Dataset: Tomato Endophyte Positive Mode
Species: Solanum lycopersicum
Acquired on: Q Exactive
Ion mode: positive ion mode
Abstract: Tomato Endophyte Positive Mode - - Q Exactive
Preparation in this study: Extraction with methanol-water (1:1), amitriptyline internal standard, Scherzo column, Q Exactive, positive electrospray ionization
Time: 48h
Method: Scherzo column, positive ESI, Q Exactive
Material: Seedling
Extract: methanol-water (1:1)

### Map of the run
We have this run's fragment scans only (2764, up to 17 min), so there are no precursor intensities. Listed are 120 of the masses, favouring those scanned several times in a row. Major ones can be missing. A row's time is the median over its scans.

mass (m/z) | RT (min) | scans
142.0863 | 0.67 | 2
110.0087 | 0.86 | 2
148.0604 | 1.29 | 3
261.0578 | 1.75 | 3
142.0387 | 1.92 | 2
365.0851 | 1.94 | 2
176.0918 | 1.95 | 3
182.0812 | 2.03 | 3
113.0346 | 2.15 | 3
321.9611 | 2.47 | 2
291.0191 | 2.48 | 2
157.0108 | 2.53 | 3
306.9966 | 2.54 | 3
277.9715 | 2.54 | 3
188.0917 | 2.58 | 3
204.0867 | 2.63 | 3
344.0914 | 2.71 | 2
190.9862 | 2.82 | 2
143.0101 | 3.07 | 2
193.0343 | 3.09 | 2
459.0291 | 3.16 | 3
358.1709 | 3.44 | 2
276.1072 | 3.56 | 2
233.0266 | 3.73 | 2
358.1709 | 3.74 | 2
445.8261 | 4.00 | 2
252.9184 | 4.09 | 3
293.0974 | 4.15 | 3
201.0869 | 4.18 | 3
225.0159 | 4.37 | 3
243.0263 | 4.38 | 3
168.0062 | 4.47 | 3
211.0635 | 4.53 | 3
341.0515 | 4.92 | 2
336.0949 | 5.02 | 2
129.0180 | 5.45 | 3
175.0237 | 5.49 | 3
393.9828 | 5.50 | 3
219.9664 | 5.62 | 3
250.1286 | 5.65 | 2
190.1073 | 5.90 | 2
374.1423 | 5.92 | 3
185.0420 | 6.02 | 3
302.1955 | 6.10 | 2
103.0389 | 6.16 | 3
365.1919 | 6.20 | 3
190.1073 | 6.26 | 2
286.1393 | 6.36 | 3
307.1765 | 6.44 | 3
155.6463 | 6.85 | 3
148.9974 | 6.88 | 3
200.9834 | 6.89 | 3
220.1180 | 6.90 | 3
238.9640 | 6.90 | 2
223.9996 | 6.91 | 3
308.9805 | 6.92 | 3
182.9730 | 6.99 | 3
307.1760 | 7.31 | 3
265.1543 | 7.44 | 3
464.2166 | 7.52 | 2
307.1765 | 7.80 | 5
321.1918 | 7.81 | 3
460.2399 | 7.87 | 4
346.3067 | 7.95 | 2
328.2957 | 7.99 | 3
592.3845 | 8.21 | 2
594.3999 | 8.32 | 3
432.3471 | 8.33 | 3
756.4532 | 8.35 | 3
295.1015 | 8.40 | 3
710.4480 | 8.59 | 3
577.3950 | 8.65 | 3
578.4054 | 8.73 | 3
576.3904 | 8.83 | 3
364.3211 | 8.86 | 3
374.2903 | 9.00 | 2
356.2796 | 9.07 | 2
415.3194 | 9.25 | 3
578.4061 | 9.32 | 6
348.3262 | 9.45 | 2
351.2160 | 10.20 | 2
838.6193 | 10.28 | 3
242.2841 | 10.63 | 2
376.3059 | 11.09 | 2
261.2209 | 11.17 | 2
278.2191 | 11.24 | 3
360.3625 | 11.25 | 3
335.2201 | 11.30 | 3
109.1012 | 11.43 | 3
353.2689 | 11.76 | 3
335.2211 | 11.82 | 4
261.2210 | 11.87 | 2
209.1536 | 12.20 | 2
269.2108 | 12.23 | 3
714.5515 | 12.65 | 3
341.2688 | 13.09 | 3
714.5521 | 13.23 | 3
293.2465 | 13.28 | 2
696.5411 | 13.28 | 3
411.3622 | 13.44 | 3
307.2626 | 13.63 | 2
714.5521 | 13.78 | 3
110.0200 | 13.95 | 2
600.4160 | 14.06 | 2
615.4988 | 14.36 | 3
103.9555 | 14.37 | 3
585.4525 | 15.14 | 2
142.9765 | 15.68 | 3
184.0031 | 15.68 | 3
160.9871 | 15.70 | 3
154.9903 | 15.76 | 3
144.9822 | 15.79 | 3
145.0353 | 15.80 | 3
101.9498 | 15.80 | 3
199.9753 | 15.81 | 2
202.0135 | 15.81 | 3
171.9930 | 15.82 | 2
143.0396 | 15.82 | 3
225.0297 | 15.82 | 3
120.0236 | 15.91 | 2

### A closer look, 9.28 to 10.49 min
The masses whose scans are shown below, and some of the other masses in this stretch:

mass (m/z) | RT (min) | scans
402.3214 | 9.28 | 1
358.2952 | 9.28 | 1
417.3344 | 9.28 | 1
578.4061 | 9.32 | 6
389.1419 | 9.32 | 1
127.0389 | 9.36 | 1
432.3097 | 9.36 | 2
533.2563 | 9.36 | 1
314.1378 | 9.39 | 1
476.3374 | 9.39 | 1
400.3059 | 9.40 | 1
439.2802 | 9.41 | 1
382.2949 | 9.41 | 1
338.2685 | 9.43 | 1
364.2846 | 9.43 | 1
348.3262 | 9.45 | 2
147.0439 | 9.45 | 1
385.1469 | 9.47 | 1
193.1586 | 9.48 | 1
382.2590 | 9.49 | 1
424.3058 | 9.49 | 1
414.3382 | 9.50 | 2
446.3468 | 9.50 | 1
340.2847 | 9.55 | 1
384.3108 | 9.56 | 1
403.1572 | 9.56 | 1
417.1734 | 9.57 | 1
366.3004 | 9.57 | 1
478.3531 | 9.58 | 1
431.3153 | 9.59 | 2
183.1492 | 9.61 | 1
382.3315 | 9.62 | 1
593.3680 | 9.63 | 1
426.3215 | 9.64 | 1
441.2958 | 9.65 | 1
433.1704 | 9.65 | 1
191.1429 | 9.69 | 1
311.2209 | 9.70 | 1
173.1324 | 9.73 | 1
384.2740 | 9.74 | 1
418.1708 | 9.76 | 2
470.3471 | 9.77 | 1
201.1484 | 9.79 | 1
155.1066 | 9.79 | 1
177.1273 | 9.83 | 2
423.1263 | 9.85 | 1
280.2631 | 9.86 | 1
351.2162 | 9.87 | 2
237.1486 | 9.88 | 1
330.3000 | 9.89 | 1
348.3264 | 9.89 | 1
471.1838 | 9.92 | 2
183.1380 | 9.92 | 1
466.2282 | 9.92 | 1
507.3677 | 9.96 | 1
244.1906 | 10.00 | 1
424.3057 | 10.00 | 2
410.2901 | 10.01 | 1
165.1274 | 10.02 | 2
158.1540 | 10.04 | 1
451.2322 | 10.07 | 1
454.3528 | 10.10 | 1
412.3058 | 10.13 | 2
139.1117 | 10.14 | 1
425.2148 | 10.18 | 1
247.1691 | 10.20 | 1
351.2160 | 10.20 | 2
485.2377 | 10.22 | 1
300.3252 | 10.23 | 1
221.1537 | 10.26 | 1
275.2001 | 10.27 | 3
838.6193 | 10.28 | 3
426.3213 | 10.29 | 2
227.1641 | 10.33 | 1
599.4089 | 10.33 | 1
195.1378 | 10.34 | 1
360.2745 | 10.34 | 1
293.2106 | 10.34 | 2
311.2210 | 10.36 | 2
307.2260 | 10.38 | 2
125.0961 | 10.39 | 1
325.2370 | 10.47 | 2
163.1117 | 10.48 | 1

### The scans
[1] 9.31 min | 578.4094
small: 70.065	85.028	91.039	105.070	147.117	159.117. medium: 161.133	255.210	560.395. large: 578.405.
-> Fragments with one fitting formula: 161.133 C12H17+, 147.117 C11H15+, 91.039 C3H7O3+, 85.028 C4H5O2+, 70.065 C4H8N+. Commonly read as 70.065 (proline immonium), though other structures fit.

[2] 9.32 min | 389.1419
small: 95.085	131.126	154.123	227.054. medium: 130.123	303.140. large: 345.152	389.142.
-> Fragments: 345.152 C14H26NaO8+, 303.140 C12H24NaO7+, 95.085 C7H11+. Likely formula C15H26O10 ([M+Na]+, ion C15H26NaO10+). Class: Fatty Acyls.

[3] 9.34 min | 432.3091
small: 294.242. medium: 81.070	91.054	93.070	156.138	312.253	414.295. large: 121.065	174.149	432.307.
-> Ranked ion formulas (unconfirmed): C26H42NO4+ 0.85. If C26H42NO4+: assigned ions: 174.149 C9H20NO2+, 121.065 C8H9O+.

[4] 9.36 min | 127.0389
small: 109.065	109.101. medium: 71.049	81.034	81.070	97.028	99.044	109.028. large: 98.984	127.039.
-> Neutral losses: H2O to 109.028, CO to 99.044, CH2O to 97.028, CH2O2 to 81.034. Assigned ions: 109.028 C6H5O2+, 81.034 C5H5O+. Ion formula C6H7O3+; adduct and structure open.

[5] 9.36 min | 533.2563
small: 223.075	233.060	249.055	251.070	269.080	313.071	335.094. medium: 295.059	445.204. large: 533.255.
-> Likely formula C23H42O12 ([M+Na]+, ion C23H42NaO12+).

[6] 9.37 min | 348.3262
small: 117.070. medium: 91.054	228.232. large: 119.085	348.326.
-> Fragments: 228.232 C14H30NO+, 119.085 C9H11+. Ion formula C23H42NO+; adduct and structure open. Class: Benzene and substituted derivatives.

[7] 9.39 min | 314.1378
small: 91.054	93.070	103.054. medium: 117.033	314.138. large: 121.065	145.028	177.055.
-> Peaks explained: 177.055 C10H9O3+, 145.028 C9H5O2+. Level 2: feruloyltyramine | C18H19NO4 | [M+H]+ | c1c(C=CC(=O)NCCc2ccc(O)cc2)ccc(O)c1OC Isomers are not excluded. Class: Benzenoids / Phenols.

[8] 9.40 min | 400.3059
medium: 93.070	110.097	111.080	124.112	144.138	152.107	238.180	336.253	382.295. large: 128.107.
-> Fragments: 382.295 C22H40NO4+, 336.253 C20H34NO3+, 144.138 C8H18NO+, 128.107 C7H14NO+, 111.080 C7H11O+, 93.070 C7H9+. Best ion formula, uncertain: C22H42NO5+.

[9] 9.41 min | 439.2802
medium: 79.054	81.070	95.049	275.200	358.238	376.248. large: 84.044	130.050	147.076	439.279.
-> Peaks explained: 147.076 C5H11N2O3+, 130.050 C5H8NO3+, 84.044 C4H6NO+. Likely formula C23H38N2O6 ([M+H]+, ion C23H39N2O6+). Class: Carboxylic acids and derivatives.

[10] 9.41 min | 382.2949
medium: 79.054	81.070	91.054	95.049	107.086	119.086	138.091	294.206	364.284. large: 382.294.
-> Fragments: 364.284 C22H38NO3+, 138.091 C8H12NO+, 119.086 C9H11+, 95.049 C6H7O+, 91.054 C7H7+, 81.070 C6H9+. Ion formula C22H40NO4+; adduct and structure open.

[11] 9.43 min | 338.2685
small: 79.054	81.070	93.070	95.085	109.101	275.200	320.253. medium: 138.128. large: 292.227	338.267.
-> Peaks explained: 292.227 C18H30NO2+, 138.128 C9H16N+, 81.070 C6H9+. Ion formula C20H36NO3+; adduct and structure open.

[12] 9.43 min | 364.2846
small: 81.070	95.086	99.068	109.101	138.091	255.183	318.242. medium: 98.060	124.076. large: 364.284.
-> Assigned product ions: 124.076 C7H10NO+, 98.060 C5H8NO+. Ion formula C22H38NO3+; adduct and structure open.

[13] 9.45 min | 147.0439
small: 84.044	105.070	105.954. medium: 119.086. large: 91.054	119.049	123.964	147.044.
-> Ion formula C9H7O2+; adduct and structure open.

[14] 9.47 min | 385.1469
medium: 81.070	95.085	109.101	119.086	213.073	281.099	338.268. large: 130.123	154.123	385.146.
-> Best ion formula, uncertain: C16H26NaO9+. This scan alone may not settle the call.

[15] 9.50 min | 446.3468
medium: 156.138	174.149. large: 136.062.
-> Fragments with one fitting formula: 174.149 C9H20NO2+, 156.138 C9H18NO+, 136.062 C5H6N5+. Commonly read as 136.062 (protonated adenine), though other structures fit.

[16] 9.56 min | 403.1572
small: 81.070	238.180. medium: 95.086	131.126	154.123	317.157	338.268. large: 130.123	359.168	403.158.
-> Neutral losses: CO2 to 359.168, C3H2O3 to 317.157. Fragment formulas: 359.168 C15H28NaO8+, 317.157 C13H26NaO7+, 95.086 C7H11+, 81.070 C6H9+. Likely formula C16H28O10 ([M+Na]+, ion C16H28NaO10+).

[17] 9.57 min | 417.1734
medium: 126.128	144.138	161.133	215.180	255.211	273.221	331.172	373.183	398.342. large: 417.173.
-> Neutral losses: CO2 to 373.183, C3H2O3 to 331.172. Fragments with one fitting formula: 161.133 C12H17+, 144.138 C8H18NO+, 126.128 C8H16N+.

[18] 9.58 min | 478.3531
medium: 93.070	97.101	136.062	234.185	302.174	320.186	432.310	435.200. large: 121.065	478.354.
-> Neutral losses: C2H6O to 432.310. Fragment formulas: 432.310 C26H42NO4+, 320.186 C18H26NO4+, 234.185 C15H24NO+, 121.065 C8H9O+. Likely formula C28H47NO5 ([M+H]+, ion C28H48NO5+).

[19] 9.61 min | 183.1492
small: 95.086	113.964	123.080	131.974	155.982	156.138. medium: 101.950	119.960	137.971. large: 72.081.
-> Fragments: 156.138 C9H18NO+, 123.080 C8H11O+, 72.081 C4H10N+. Likely formula C10H18N2O ([M+H]+, ion C10H19N2O+).

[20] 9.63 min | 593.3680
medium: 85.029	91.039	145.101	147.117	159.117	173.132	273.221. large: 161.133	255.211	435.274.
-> Fragments: 435.274 C25H39O6+, 255.211 C19H27+, 161.133 C12H17+, 147.117 C11H15+. Likely formula C33H52O9 ([M+H]+, ion C33H53O9+). Class: Steroids and steroid derivatives.

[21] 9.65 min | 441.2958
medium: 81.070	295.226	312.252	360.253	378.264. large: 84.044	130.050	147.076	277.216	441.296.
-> Neutral losses: C5H7NO3 to 312.252. Fragments: 277.216 C18H29O2+, 147.076 C5H11N2O3+, 130.050 C5H8NO3+, 84.044 C4H6NO+. Likely formula C23H40N2O6 ([M+H]+, ion C23H41N2O6+). Class: Carboxylic acids and derivatives.

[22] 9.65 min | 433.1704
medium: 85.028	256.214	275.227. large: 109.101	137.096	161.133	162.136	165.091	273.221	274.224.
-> Fragment formulas: 165.091 C10H13O2+, 161.133 C12H17+, 137.096 C9H13O+. Best ion formula, uncertain: C19H29O11+.

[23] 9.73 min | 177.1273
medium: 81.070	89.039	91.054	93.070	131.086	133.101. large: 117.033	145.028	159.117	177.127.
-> Neutral losses: H2O to 159.117, C2H6O to 131.086. Peaks explained: 159.117 C12H15+, 133.101 C10H13+, 131.086 C10H11+, 93.070 C7H9+, 91.054 C7H7+, 81.070 C6H9+. Ion formula C12H17O+; adduct and structure open.

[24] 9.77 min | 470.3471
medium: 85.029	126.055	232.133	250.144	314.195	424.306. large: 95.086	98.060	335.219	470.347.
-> Neutral losses: C2H6O to 424.306. Best ion formula, uncertain: C26H48NO6+. This ion alone may not settle the call.

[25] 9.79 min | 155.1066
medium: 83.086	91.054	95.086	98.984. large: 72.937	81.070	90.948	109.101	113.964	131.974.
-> Neutral losses: CH2O2 to 109.101, C2H4O2 to 95.086. Assigned ions: 109.101 C8H13+, 81.070 C6H9+. Likely formula C9H14O2 ([M+H]+, ion C9H15O2+). Much of the strong signal is not assigned to this ion.

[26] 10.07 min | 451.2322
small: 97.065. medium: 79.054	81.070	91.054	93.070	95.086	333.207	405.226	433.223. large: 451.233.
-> Neutral losses: H2O to 433.223, CH2O2 to 405.226. Fragments with one fitting formula: 95.086 C7H11+, 93.070 C7H9+, 91.054 C7H7+, 81.070 C6H9+, 79.054 C6H7+. Commonly read as 91.054 (benzyl or tropylium), though other structures fit.

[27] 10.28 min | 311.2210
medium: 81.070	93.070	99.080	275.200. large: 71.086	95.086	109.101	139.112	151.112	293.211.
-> Assigned product ions: 293.211 C18H29O3+, 275.200 C18H27O2+, 151.112 C10H15O+, 109.101 C8H13+, 95.086 C7H11+, 71.086 C5H11+. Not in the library, but it fragments like FA 18:2;O offset by +13.9793 = +O -H2. So [M+H]+ of C18H30O4. The link is tentative.

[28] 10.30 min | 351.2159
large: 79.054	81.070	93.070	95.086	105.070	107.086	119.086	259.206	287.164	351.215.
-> C20H30O5, [M+H]+: CC1C2=CC(=O)OC2(O)CC2C1C(O)CC1C(C)(CO)CCCC21C or an isomer (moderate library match). The spectrum does not separate it from 4-acetyloxy-8-(3-oxo-2-pent-2-enylcyclopenten-1-yl)octanoic acid (CCC=CCC1=C(CCCCC(CCC(=O)O)OC(C)=O)CCC1=O). (Naphthofurans)

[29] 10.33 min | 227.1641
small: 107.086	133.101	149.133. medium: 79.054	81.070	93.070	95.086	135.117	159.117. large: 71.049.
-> Fragments: 159.117 C12H15+, 135.117 C10H15+, 95.086 C7H11+, 93.070 C7H9+, 81.070 C6H9+, 71.049 C4H7O+. Ion formula C13H23O3+; adduct and structure open.

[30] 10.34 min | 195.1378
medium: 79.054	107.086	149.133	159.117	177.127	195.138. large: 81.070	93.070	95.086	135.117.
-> Assigned product ions: 135.117 C10H15+, 95.086 C7H11+, 93.070 C7H9+, 81.070 C6H9+. Ion formula C12H19O2+; adduct and structure open.

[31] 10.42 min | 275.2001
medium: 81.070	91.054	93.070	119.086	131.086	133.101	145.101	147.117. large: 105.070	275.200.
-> Fragments: 133.101 C10H13+, 119.086 C9H11+, 105.070 C8H9+, 91.054 C7H7+. Ion formula C18H27O2+; adduct and structure open. Class: Fatty Acyls.

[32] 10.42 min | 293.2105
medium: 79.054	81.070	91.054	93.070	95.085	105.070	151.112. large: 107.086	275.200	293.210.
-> Assigned product ions: 275.200 C18H27O2+, 107.086 C8H11+, 105.070 C8H9+, 79.054 C6H7+. Ion formula C18H29O3+; adduct and structure open.

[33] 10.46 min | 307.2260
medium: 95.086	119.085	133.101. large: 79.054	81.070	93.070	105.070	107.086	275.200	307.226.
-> Assigned product ions: 275.200 C18H27O2+, 107.086 C8H11+, 105.070 C8H9+, 93.070 C7H9+, 81.070 C6H9+, 79.054 C6H7+. Ion formula C19H31O3+; adduct and structure open.

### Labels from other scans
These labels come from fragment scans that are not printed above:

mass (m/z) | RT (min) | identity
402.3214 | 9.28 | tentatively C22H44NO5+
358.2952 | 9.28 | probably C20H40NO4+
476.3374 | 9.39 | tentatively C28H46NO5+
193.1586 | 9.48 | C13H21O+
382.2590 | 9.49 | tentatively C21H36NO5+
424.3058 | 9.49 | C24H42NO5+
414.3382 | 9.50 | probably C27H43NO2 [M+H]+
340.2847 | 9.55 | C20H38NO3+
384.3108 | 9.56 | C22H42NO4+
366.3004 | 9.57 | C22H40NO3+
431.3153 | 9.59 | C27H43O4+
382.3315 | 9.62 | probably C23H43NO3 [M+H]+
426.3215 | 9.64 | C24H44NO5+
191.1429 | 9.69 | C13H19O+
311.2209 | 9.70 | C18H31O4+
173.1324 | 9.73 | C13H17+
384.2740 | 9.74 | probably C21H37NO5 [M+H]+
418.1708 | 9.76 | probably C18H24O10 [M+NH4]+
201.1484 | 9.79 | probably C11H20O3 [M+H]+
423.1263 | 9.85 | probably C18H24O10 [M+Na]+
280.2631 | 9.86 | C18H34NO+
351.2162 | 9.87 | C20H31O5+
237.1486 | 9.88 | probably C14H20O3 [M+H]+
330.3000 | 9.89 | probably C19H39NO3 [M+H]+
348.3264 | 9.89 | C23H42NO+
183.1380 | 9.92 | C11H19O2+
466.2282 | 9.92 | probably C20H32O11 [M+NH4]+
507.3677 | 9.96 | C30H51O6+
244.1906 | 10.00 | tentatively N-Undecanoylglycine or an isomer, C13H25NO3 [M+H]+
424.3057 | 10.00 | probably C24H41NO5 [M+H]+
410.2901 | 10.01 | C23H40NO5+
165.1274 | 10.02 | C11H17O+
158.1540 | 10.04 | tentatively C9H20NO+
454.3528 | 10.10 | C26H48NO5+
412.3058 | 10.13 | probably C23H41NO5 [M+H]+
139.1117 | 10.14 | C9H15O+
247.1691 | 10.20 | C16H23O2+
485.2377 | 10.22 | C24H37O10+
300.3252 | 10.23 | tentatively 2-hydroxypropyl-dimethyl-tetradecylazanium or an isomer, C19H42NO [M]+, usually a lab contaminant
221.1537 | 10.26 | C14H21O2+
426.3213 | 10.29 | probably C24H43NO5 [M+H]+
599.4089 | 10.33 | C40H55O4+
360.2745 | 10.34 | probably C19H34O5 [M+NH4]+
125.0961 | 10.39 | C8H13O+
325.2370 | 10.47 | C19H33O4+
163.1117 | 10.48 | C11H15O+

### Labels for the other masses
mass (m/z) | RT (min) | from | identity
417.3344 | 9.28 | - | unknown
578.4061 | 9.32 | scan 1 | unknown
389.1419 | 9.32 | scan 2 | probably C15H26O10 [M+Na]+
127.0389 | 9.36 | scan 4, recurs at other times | C6H7O3+ (perhaps background, or a peak's tail)
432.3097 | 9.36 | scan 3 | unknown
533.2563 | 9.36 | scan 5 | probably C23H42O12 [M+Na]+
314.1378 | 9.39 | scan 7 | putatively feruloyltyramine, C18H19NO4 [M+H]+
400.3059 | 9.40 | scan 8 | tentatively C22H42NO5+
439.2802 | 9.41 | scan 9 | probably C23H38N2O6 [M+H]+
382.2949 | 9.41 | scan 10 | C22H40NO4+
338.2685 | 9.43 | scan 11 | C20H36NO3+
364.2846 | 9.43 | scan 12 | C22H38NO3+
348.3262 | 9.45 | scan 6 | C23H42NO+
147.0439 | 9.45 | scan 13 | C9H7O2+
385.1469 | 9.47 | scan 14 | tentatively C16H26NaO9+
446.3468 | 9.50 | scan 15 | unknown
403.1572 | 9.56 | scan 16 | probably C16H28O10 [M+Na]+
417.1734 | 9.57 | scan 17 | unknown
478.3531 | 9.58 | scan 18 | probably C28H47NO5 [M+H]+
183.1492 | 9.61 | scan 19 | probably C10H18N2O [M+H]+
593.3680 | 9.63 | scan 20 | probably C33H52O9 [M+H]+
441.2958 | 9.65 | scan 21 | probably C23H40N2O6 [M+H]+
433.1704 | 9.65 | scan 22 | tentatively C19H29O11+
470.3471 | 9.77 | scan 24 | tentatively C26H48NO6+
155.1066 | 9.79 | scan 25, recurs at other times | probably C9H14O2 [M+H]+ (the spectrum may be mixed) (perhaps background, or a peak's tail)
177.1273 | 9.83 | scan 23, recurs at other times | C12H17O+ (perhaps background, or a peak's tail)
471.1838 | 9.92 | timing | probably [M+Na]+ of the molecule that gives 466.2282 (C20H32O11)
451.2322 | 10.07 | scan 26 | unknown
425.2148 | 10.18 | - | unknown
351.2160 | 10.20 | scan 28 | tentatively CC1C2=CC(=O)OC2(O)CC2C1C(O)CC1C(C)(CO)CCCC21C or an isomer, C20H30O5 [M+H]+
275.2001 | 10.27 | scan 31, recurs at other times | C18H27O2+ (perhaps background, or a peak's tail)
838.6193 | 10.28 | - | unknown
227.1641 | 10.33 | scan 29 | C13H23O3+
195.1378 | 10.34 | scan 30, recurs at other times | C12H19O2+ (perhaps background, or a peak's tail)
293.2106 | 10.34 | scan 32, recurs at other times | C18H29O3+ (perhaps background, or a peak's tail)
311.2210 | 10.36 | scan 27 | probably C18H30O4 [M+H]+
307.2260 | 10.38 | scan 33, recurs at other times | C19H31O3+ (perhaps background, or a peak's tail)

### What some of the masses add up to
- At 9.92 min, 2 masses probably come from one molecule, C20H32O11: 466.2282 [M+NH4]+ and 471.1838 [M+Na]+.